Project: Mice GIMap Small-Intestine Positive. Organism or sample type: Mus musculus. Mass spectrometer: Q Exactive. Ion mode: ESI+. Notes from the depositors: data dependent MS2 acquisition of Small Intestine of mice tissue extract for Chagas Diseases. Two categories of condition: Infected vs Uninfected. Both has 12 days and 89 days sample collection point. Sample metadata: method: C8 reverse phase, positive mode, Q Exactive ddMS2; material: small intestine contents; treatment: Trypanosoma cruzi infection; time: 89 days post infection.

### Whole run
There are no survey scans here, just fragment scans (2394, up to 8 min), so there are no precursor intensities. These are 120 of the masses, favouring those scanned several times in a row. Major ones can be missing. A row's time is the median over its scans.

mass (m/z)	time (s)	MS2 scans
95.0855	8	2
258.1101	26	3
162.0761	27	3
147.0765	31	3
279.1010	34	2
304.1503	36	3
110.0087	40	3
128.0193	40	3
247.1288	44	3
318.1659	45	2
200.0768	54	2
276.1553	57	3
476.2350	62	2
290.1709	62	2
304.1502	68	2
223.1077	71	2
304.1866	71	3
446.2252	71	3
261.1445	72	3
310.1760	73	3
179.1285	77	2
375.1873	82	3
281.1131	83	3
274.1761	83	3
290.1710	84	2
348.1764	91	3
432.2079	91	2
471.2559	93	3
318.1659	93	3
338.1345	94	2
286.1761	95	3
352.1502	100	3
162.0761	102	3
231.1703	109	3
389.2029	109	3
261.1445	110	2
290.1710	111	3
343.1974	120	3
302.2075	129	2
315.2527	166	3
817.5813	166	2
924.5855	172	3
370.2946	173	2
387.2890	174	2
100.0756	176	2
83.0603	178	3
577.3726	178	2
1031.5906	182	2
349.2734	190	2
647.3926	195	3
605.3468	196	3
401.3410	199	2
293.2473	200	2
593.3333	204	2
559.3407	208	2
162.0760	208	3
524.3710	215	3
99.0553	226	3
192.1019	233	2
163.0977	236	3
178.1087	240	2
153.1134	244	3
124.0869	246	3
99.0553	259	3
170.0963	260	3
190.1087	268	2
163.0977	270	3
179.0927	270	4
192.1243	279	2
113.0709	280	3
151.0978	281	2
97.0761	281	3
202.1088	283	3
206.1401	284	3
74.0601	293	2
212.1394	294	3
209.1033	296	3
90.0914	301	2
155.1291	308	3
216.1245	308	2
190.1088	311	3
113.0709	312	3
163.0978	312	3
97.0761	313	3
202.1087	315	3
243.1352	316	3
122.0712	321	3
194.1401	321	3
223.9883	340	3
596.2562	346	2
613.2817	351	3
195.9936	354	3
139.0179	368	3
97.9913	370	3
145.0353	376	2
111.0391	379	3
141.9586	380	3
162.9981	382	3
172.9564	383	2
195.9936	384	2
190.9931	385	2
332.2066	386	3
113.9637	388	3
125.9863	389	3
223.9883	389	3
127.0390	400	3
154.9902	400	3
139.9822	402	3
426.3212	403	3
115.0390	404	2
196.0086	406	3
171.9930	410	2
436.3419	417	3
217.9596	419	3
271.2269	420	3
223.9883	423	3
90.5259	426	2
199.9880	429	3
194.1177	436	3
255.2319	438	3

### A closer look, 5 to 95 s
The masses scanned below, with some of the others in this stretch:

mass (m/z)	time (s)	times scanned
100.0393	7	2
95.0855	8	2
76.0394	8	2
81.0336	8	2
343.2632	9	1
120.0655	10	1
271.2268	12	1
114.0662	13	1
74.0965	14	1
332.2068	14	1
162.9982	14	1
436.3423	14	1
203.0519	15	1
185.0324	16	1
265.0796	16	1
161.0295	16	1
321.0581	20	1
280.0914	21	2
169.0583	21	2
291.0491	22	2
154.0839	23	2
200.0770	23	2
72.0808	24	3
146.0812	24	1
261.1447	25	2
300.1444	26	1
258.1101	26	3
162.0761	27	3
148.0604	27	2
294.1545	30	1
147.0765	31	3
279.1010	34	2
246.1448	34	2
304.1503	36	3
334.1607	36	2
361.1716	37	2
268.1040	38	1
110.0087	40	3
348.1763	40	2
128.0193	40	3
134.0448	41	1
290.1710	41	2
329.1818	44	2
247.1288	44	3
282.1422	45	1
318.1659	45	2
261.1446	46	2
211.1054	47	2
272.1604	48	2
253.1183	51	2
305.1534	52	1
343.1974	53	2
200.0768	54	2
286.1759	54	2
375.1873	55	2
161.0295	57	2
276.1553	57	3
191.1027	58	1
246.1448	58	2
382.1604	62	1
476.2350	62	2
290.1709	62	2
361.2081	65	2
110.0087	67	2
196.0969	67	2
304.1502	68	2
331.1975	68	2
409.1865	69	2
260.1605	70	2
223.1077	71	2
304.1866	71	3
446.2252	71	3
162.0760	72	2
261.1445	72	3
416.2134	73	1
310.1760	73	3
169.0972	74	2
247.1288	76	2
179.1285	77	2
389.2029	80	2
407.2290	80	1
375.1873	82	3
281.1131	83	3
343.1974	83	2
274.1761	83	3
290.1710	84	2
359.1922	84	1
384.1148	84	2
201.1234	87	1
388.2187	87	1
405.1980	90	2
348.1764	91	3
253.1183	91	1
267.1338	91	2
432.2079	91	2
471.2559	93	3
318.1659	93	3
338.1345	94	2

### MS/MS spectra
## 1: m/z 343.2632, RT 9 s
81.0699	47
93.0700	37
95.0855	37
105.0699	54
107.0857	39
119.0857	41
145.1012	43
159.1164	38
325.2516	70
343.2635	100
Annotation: Mass differences fit H2O to 325.2516. Low-mass fragments fit 159.1164 C12H15+, 145.1012 C11H13+, 119.0857 C9H11+, 107.0857 C8H11+, 105.0699 C8H9+, 95.0855 C7H11+, 93.0700 C7H9+, 81.0699 C6H9+.

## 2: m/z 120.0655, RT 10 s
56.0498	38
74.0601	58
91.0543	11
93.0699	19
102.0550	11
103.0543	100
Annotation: C4H10NO3+; most likely C4H9NO3 as [M+H]+. No structure assigned.

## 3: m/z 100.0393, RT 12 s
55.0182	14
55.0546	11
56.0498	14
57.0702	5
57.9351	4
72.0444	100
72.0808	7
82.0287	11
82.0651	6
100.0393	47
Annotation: Tentatively Succinimide, O=C1CCC(=O)N1 (C4H5NO2, [M+H]+).
Chance of each structure for C4H5NO2 [M+H]+: Succinimide, O=C1CCC(=O)N1 (0.56) | 5-iminooxolan-2-one, N=C1CCC(=O)O1 (0.12) | something else (0.32)
Annotated peaks: 100.0393 C4H6NO2+ precursor | 82.0287 C4H4NO+ | 72.0444 C3H6NO+ | 56.0498 C3H6N+ | 55.0182 C3H3O+

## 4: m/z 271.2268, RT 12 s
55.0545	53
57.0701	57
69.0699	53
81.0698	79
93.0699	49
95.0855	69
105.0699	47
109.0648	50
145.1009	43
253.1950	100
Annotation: Low-mass fragments fit 95.0855 C7H11+, 81.0698 C6H9+, 69.0699 C5H9+, 57.0701 C4H9+, 55.0545 C4H7+.

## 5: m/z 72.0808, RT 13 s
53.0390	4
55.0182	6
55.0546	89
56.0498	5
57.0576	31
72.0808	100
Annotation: Ion formula C4H10N+; adduct and structure open. May be an in-source fragment.
Annotated peaks: 72.0808 C4H10N+ precursor | 56.0498 C3H6N+ | 55.0546 C4H7+

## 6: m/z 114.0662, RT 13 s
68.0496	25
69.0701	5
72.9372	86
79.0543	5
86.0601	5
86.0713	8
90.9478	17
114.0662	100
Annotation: Ion formula probably C4H8N3O+.

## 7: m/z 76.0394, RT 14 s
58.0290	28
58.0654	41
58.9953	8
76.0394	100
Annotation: C2H6NO2+; most likely C2H5NO2 as [M+H]+. No structure assigned.

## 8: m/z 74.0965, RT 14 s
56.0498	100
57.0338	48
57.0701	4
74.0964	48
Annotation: Ion formula probably C4H12N+.

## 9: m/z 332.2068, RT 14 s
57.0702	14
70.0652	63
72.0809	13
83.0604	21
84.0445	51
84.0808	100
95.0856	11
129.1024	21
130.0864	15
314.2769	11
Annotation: Ion formula probably C16H30NO6+. The call may need more than this one scan.
Annotated peaks: 95.0856 C7H11+ | 57.0702 C4H9+

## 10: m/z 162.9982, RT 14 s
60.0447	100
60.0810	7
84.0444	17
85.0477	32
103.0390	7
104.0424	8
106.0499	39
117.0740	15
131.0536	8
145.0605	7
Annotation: No annotation.

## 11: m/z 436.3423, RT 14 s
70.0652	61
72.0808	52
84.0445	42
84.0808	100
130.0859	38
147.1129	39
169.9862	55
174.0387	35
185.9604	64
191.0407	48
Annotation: Ion formula C26H46NO4+; adduct and structure open. Likely class: Benzene and substituted derivatives. This scan alone may not settle the call.

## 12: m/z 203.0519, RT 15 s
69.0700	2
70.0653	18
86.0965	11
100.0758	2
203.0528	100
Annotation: Not annotated.

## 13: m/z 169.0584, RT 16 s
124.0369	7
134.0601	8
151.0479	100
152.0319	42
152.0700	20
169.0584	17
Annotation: [M+Na]+ of C5H10N2O3: Glutamine, NC(=O)CCC(N)C(=O)O. Likely class: Carboxylic acids and derivatives.
Chance of each structure for C5H10N2O3 [M+Na]+: Glutamine, NC(=O)CCC(N)C(=O)O (0.92) | something else (0.08)
Annotated peaks: 169.0584 C5H10N2NaO3+ precursor | 152.0319 C5H7NNaO3+ | 151.0479 C5H8N2NaO2+ | 124.0369 C4H7NNaO2+

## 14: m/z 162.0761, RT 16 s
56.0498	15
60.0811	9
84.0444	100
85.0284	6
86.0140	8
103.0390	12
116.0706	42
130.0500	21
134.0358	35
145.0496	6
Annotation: [M+H]+ of C6H11NO4, probably Glutamic acid gamma methyl ester, COC(=O)CCC(N)C(=O)O. Likely class: Carboxylic acids and derivatives.
Chance of each structure for C6H11NO4 [M+H]+: Glutamic acid gamma methyl ester, COC(=O)CCC(N)C(=O)O (0.84) | something else (0.16)
Annotated peaks: 145.0496 C6H9O4+ | 130.0500 C5H8NO3+ | 116.0706 C5H10NO2+ | 103.0390 C4H7O3+ | 85.0284 C4H5O2+ | 84.0444 C4H6NO+ | 60.0811 C3H10N+ | 56.0498 C3H6N+

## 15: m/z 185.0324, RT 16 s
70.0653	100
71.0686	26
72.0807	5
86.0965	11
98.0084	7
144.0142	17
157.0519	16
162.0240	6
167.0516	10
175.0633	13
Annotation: Comes out with scan 13, and together they fit one molecule, C5H10N2O3, as [M+Na]+ there and [M+K]+ here. From this scan alone: Unknown.

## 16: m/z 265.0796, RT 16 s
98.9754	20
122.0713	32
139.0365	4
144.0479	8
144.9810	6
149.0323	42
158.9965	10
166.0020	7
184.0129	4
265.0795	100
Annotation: [M+Na]+ of C10H14N2O5; a weak lead is Thymidine, Cc1cn(C2CC(O)C(CO)O2)c(=O)[nH]c1=O or something close to it.

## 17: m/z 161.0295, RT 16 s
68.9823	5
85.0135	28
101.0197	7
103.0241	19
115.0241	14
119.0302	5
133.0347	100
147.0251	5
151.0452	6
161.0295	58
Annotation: Reads as magnesium adduct ion (MgC4H9O5+).

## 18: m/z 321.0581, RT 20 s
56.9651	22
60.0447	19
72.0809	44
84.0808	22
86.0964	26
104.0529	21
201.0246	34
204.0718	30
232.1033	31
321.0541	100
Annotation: Low-mass fragments fit 86.0964 C5H12N+, 84.0808 C5H10N+, 72.0809 C4H10N+, 60.0447 C2H6NO+.

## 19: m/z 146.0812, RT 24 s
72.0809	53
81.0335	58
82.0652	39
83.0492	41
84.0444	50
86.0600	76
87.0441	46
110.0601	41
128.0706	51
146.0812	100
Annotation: Ion formula C6H12NO3+; adduct and structure open.
Annotated peaks: 146.0812 C6H12NO3+ precursor | 128.0706 C6H10NO2+ | 110.0601 C6H8NO+ | 87.0441 C4H7O2+ | 86.0600 C4H8NO+ | 84.0444 C4H6NO+ | 83.0492 C5H7O+ | 82.0652 C5H8N+ | 81.0335 C5H5O+ | 72.0809 C4H10N+

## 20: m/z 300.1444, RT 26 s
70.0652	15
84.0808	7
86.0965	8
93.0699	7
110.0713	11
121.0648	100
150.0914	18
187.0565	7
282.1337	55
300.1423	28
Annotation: C14H22NO6+; most likely C14H21NO6 as [M+H]+. No structure assigned.
Annotated peaks: 300.1423 C14H22NO6+ precursor | 282.1337 C14H20NO5+ | 150.0914 C9H12NO+ | 121.0648 C8H9O+ | 93.0699 C7H9+ | 86.0965 C5H12N+ | 84.0808 C5H10N+ | 70.0652 C4H8N+

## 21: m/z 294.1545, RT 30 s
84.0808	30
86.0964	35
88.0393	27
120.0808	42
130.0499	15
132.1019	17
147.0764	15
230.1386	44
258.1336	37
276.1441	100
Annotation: C12H24NO7+; most likely C12H23NO7 as [M+H]+. No structure assigned. Likely class: Carboxylic acids and derivatives.
Chance of each structure for C12H23NO7 [M+H]+: CC(C)CC(NC(C=O)C(O)C(O)C(O)CO)C(=O)O (0.07) | CC(C)CC(NCC(=O)C(O)C(O)C(O)CO)C(=O)O (0.06) | something else (0.87)
Annotated peaks: 276.1441 C12H22NO6+ | 258.1336 C12H20NO5+ | 230.1386 C11H20NO4+ | 132.1019 C6H14NO2+ | 130.0499 C5H8NO3+ | 120.0808 C8H10N+ | 88.0393 C3H6NO2+ | 86.0964 C5H12N+ | 84.0808 C5H10N+

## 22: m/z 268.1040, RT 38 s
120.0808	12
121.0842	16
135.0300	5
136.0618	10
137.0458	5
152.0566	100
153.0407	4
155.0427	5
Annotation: C10H14N5O4+; most likely C10H13N5O4 as [M+H]+. No structure assigned. Likely class: Purine nucleosides.
Chance of each structure for C10H13N5O4 [M+H]+: 2'-Deoxyguanosine, N=c1nc(O)c2ncn(C3CC(O)C(CO)O3)c2[nH]1 (0.21) | O=c1[nH]c(NC2CC(O)C(CO)O2)nc2nc[nH]c12 (0.04) | something else (0.75)
Annotated peaks: 153.0407 C5H5N4O2+ | 152.0566 C5H6N5O+ | 137.0458 C5H5N4O+ | 136.0618 C5H6N5+ | 135.0300 C5H3N4O+ | 120.0808 C8H10N+

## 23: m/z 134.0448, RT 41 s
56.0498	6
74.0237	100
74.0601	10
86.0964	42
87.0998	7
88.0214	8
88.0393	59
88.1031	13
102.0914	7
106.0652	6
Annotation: [M+H]+ of C4H7NO4: Aspartic acid, NC(CC(=O)O)C(=O)O.
Chance of each structure for C4H7NO4 [M+H]+: Aspartic acid, NC(CC(=O)O)C(=O)O (0.99) | something else (0.01)
Annotated peaks: 88.0393 C3H6NO2+ | 74.0237 C2H4NO2+ | 56.0498 C3H6N+

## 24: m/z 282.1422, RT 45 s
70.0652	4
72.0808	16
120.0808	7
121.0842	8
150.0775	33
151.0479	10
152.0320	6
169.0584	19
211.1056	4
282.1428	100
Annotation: Ion formula probably C11H21N3NaO4+.
Annotated peaks: 282.1428 C11H21N3NaO4+ precursor | 211.1056 C8H16N2NaO3+ | 169.0584 C5H10N2NaO3+ | 152.0320 C5H7NNaO3+ | 151.0479 C5H8N2NaO2+ | 120.0808 C8H10N+ | 72.0808 C4H10N+ | 70.0652 C4H8N+

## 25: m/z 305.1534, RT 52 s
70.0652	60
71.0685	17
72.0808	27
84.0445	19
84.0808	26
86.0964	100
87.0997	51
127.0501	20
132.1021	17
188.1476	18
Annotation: C12H22N3O6+; most likely C12H21N3O6 as [M+H]+. No structure assigned. The selected precursor is its M+1 isotope peak.

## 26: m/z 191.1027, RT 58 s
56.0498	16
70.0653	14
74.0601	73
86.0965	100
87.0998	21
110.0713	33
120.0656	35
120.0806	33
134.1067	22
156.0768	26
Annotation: C7H15N2O4+; most likely C7H14N2O4 as [M+H]+. No structure assigned. Likely class: Carboxylic acids and derivatives.
Chance of each structure for C7H14N2O4 [M+H]+: alanyl-threonine, CC(N)C(=O)NC(C(=O)O)C(C)O (0.17) | H-thr-ala-oh, CC(NC(=O)C(N)C(C)O)C(=O)O (0.04) | something else (0.79)
Annotated peaks: 120.0656 C4H10NO3+ | 86.0965 C5H12N+ | 74.0601 C3H8NO+ | 70.0653 C4H8N+ | 56.0498 C3H6N+

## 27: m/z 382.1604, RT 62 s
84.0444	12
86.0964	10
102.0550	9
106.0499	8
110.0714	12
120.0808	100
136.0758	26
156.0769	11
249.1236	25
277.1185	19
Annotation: C17H24N3O7+; most likely C17H23N3O7 as [M+H]+. No structure assigned.
Chance of each structure for C17H23N3O7 [M+H]+: Phe-Glu-Ser, NC(Cc1ccccc1)C(=O)NC(CCC(=O)O)C(=O)NC(CO)C(=O)O (0.24) | Glu-Phe-Ser, NC(CCC(=O)O)C(=O)NC(Cc1ccccc1)C(=O)NC(CO)C(=O)O (0.10) | something else (0.66)
Annotated peaks: 277.1185 C14H17N2O4+ | 249.1236 C13H17N2O3+ | 156.0769 C6H10N3O2+ | 136.0758 C8H10NO+ | 120.0808 C8H10N+ | 110.0714 C5H8N3+ | 106.0499 C3H8NO3+ | 102.0550 C4H8NO2+ | 86.0964 C5H12N+ | 84.0444 C4H6NO+

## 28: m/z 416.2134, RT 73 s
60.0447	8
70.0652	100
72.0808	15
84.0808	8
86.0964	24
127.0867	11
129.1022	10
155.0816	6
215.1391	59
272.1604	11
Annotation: C17H30N5O7+; most likely C17H29N5O7 as [M+H]+. No structure assigned. Likely class: Polypeptides.
Chance of each structure for C17H29N5O7 [M+H]+: CC(C)C(NC(=O)C1CCCN1C(=O)CNC(=O)CNC(=O)C(N)CO)C(=O)O (in silico) (0.17) | CC(C)C(NC(=O)C1CCCN1C(=O)CNC(=O)C(CO)NC(=O)CN)C(=O)O (in silico) (0.05) | something else (0.78)
Annotated peaks: 272.1604 C12H22N3O4+ | 215.1391 C10H19N2O3+ | 155.0816 C7H11N2O2+ | 129.1022 C6H13N2O+ | 127.0867 C6H11N2O+ | 86.0964 C5H12N+ | 84.0808 C5H10N+ | 72.0808 C4H10N+ | 70.0652 C4H8N+ | 60.0447 C2H6NO+

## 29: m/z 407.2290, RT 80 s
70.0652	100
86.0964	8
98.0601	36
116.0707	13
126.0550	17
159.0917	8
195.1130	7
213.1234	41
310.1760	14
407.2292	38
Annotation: C20H31N4O5+; most likely C20H30N4O5 as [M+H]+. No structure assigned.
Chance of each structure for C20H30N4O5 [M+H]+: O=C(O)C1CCCN1C(=O)C1CCCN1C(=O)C1CCCN1C(=O)C1CCCN1 (in silico) (0.22) | O=C(OC(=O)C1CCCN1C(=O)C1CCCN1)C1CCCN1C(=O)C1CCCN1 (0.03) | something else (0.75)
Annotated peaks: 407.2292 C20H31N4O5+ precursor | 310.1760 C15H24N3O4+ | 213.1234 C10H17N2O3+ | 195.1130 C10H15N2O2+ | 159.0917 C10H11N2+ | 126.0550 C6H8NO2+ | 116.0707 C5H10NO2+ | 98.0601 C5H8NO+ | 86.0964 C5H12N+ | 70.0652 C4H8N+

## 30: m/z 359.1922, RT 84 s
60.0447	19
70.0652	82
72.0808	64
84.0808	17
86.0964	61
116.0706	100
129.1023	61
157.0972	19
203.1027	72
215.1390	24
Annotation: C15H27N4O6+; most likely C15H26N4O6 as [M+H]+. No structure assigned.
Annotated peaks: 215.1390 C10H19N2O3+ | 203.1027 C8H15N2O4+ | 157.0972 C7H13N2O2+ | 129.1023 C6H13N2O+ | 116.0706 C5H10NO2+ | 86.0964 C5H12N+ | 84.0808 C5H10N+ | 72.0808 C4H10N+ | 70.0652 C4H8N+ | 60.0447 C2H6NO+

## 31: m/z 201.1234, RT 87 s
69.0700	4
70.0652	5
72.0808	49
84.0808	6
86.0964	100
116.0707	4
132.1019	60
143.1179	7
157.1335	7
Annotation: Ion formula C9H17N2O3+; adduct and structure open.
Annotated peaks: 157.1335 C8H17N2O+ | 143.1179 C7H15N2O+ | 132.1019 C6H14NO2+ | 116.0707 C5H10NO2+ | 86.0964 C5H12N+ | 84.0808 C5H10N+ | 72.0808 C4H10N+ | 70.0652 C4H8N+ | 69.0700 C5H9+

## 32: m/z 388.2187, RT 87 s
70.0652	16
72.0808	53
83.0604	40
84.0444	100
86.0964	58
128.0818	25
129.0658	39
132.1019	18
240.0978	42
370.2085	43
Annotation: C16H30N5O6+; most likely C16H29N5O6 as [M+H]+. No structure assigned. Likely class: Polypeptides.
Chance of each structure for C16H29N5O6 [M+H]+: Gln-Gln-Leu, CC(C)CC(NC(=O)C(CCC(N)=O)NC(=O)C(N)CCC(N)=O)C(=O)O (0.43) | Gln-Gln-Ile, CCC(C)C(NC(=O)C(CCC(N)=O)NC(=O)C(N)CCC(N)=O)C(=O)O (0.10) | something else (0.47)
Annotated peaks: 370.2085 C16H28N5O5+ | 240.0978 C10H14N3O4+ | 132.1019 C6H14NO2+ | 129.0658 C5H9N2O2+ | 128.0818 C5H10N3O+ | 86.0964 C5H12N+ | 84.0444 C4H6NO+ | 83.0604 C4H7N2+ | 72.0808 C4H10N+ | 70.0652 C4H8N+

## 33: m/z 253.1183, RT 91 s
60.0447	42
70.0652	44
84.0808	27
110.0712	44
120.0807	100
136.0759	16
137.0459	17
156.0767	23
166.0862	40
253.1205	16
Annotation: [M+H]+ of C12H16N2O4; probably Ser-phe, NC(CO)C(=O)NC(Cc1ccccc1)C(=O)O or a near isomer. Likely class: Carboxylic acids and derivatives. This scan alone may not settle the call.
Annotated peaks: 253.1205 C12H17N2O4+ precursor | 166.0862 C9H12NO2+ | 136.0759 C8H10NO+ | 120.0807 C8H10N+ | 84.0808 C5H10N+ | 70.0652 C4H8N+ | 60.0447 C2H6NO+

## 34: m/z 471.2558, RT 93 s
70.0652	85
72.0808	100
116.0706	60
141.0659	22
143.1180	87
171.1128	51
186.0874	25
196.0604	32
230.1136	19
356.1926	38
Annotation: C20H35N6O7+; most likely C20H34N6O7 as [M+H]+. No structure assigned. Likely class: Polypeptides.
Annotated peaks: 356.1926 C15H26N5O5+ | 230.1136 C9H16N3O4+ | 196.0604 C9H10NO4+ | 186.0874 C7H12N3O3+ | 171.1128 C8H15N2O2+ | 143.1180 C7H15N2O+ | 141.0659 C6H9N2O2+ | 116.0706 C5H10NO2+ | 72.0808 C4H10N+ | 70.0652 C4H8N+

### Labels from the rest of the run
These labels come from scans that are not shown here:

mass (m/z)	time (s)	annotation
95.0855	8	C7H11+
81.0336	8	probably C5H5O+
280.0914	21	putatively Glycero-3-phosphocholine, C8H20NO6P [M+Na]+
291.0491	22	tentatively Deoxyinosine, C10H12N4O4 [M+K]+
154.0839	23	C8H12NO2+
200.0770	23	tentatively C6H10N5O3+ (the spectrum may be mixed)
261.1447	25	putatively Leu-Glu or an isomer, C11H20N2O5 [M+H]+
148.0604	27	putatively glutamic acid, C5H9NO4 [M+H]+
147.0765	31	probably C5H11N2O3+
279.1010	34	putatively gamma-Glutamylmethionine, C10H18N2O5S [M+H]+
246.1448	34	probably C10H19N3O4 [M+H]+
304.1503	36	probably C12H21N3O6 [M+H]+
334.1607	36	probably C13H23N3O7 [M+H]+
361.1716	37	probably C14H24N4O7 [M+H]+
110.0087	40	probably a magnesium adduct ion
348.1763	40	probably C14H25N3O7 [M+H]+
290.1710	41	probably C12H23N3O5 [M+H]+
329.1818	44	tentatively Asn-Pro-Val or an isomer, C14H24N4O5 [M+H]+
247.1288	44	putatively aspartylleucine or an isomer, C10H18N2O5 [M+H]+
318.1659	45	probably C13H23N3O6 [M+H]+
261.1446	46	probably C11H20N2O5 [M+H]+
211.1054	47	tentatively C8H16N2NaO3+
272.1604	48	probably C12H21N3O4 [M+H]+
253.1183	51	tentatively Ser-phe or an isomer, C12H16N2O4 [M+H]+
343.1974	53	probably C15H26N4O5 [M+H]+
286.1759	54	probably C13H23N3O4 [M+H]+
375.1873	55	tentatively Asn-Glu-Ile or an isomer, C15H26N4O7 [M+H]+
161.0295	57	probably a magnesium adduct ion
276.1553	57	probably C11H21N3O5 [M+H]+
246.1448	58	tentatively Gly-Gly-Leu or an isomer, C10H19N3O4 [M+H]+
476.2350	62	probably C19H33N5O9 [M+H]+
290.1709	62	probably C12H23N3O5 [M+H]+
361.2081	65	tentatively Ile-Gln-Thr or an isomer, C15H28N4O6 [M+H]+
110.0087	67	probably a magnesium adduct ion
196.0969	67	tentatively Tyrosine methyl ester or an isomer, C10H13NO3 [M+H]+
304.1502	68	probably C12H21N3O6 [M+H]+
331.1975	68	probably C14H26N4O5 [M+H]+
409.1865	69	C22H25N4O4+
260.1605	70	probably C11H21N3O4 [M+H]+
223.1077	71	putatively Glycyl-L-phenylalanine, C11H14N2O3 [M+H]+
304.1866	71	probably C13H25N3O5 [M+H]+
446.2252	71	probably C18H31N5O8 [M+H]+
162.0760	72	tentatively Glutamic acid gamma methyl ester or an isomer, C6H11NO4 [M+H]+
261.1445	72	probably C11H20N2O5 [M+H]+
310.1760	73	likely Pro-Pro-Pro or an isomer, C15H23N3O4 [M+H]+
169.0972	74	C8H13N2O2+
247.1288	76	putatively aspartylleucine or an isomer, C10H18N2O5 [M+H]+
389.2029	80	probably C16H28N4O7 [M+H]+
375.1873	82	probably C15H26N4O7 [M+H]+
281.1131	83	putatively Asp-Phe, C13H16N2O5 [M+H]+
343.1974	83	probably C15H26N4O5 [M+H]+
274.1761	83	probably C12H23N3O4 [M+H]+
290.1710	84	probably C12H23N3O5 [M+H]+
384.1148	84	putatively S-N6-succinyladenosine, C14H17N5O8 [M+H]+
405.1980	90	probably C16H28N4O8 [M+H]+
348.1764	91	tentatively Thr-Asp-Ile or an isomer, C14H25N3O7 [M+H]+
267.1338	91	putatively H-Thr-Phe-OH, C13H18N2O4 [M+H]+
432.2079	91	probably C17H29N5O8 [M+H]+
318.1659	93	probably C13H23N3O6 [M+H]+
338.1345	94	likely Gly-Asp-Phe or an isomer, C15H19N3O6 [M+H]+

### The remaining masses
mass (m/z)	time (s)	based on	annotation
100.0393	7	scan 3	tentatively Succinimide, C4H5NO2 [M+H]+
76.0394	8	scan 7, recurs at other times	probably C2H5NO2 [M+H]+ (perhaps background, or a peak's tail)
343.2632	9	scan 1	not assigned
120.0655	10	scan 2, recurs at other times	probably C4H9NO3 [M+H]+ (perhaps background, or a peak's tail)
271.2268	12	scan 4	not assigned
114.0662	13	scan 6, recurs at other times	tentatively C4H8N3O+ (perhaps background, or a peak's tail)
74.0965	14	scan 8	tentatively C4H12N+
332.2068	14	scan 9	tentatively C16H30NO6+
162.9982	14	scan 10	not assigned
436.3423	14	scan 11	probably C26H46NO4+
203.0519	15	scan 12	not assigned
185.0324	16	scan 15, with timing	probably [M+K]+ of the molecule that gives 169.0583 (Glutamine)
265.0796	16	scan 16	tentatively Thymidine or an isomer, C10H14N2O5 [M+Na]+
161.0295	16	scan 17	probably a magnesium adduct ion
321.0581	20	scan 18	not assigned
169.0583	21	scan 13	Glutamine, C5H10N2O3 [M+Na]+
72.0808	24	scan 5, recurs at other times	C4H10N+ (perhaps background, or a peak's tail)
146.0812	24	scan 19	C6H12NO3+
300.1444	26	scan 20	probably C14H21NO6 [M+H]+
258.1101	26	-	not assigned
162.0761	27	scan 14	likely Glutamic acid gamma methyl ester, C6H11NO4 [M+H]+
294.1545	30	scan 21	probably C12H23NO7 [M+H]+
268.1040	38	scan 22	probably C10H13N5O4 [M+H]+
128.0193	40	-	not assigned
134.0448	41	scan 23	Aspartic acid, C4H7NO4 [M+H]+
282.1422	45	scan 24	tentatively C11H21N3NaO4+
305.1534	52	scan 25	perhaps an isotope peak of C12H22N3O6+
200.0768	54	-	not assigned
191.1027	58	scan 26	probably C7H14N2O4 [M+H]+
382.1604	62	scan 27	probably C17H23N3O7 [M+H]+
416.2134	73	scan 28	probably C17H29N5O7 [M+H]+
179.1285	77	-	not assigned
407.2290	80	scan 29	probably C20H30N4O5 [M+H]+
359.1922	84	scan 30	probably C15H26N4O6 [M+H]+
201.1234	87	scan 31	C9H17N2O3+
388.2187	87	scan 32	probably C16H29N5O6 [M+H]+
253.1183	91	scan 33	likely Ser-phe or an isomer, C12H16N2O4 [M+H]+
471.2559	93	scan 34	probably C20H34N6O7 [M+H]+

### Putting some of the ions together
- At 21 s, 2 masses probably come from one molecule, Glutamine (C5H10N2O3): 169.0583 [M+Na]+ and 185.0324 [M+K]+.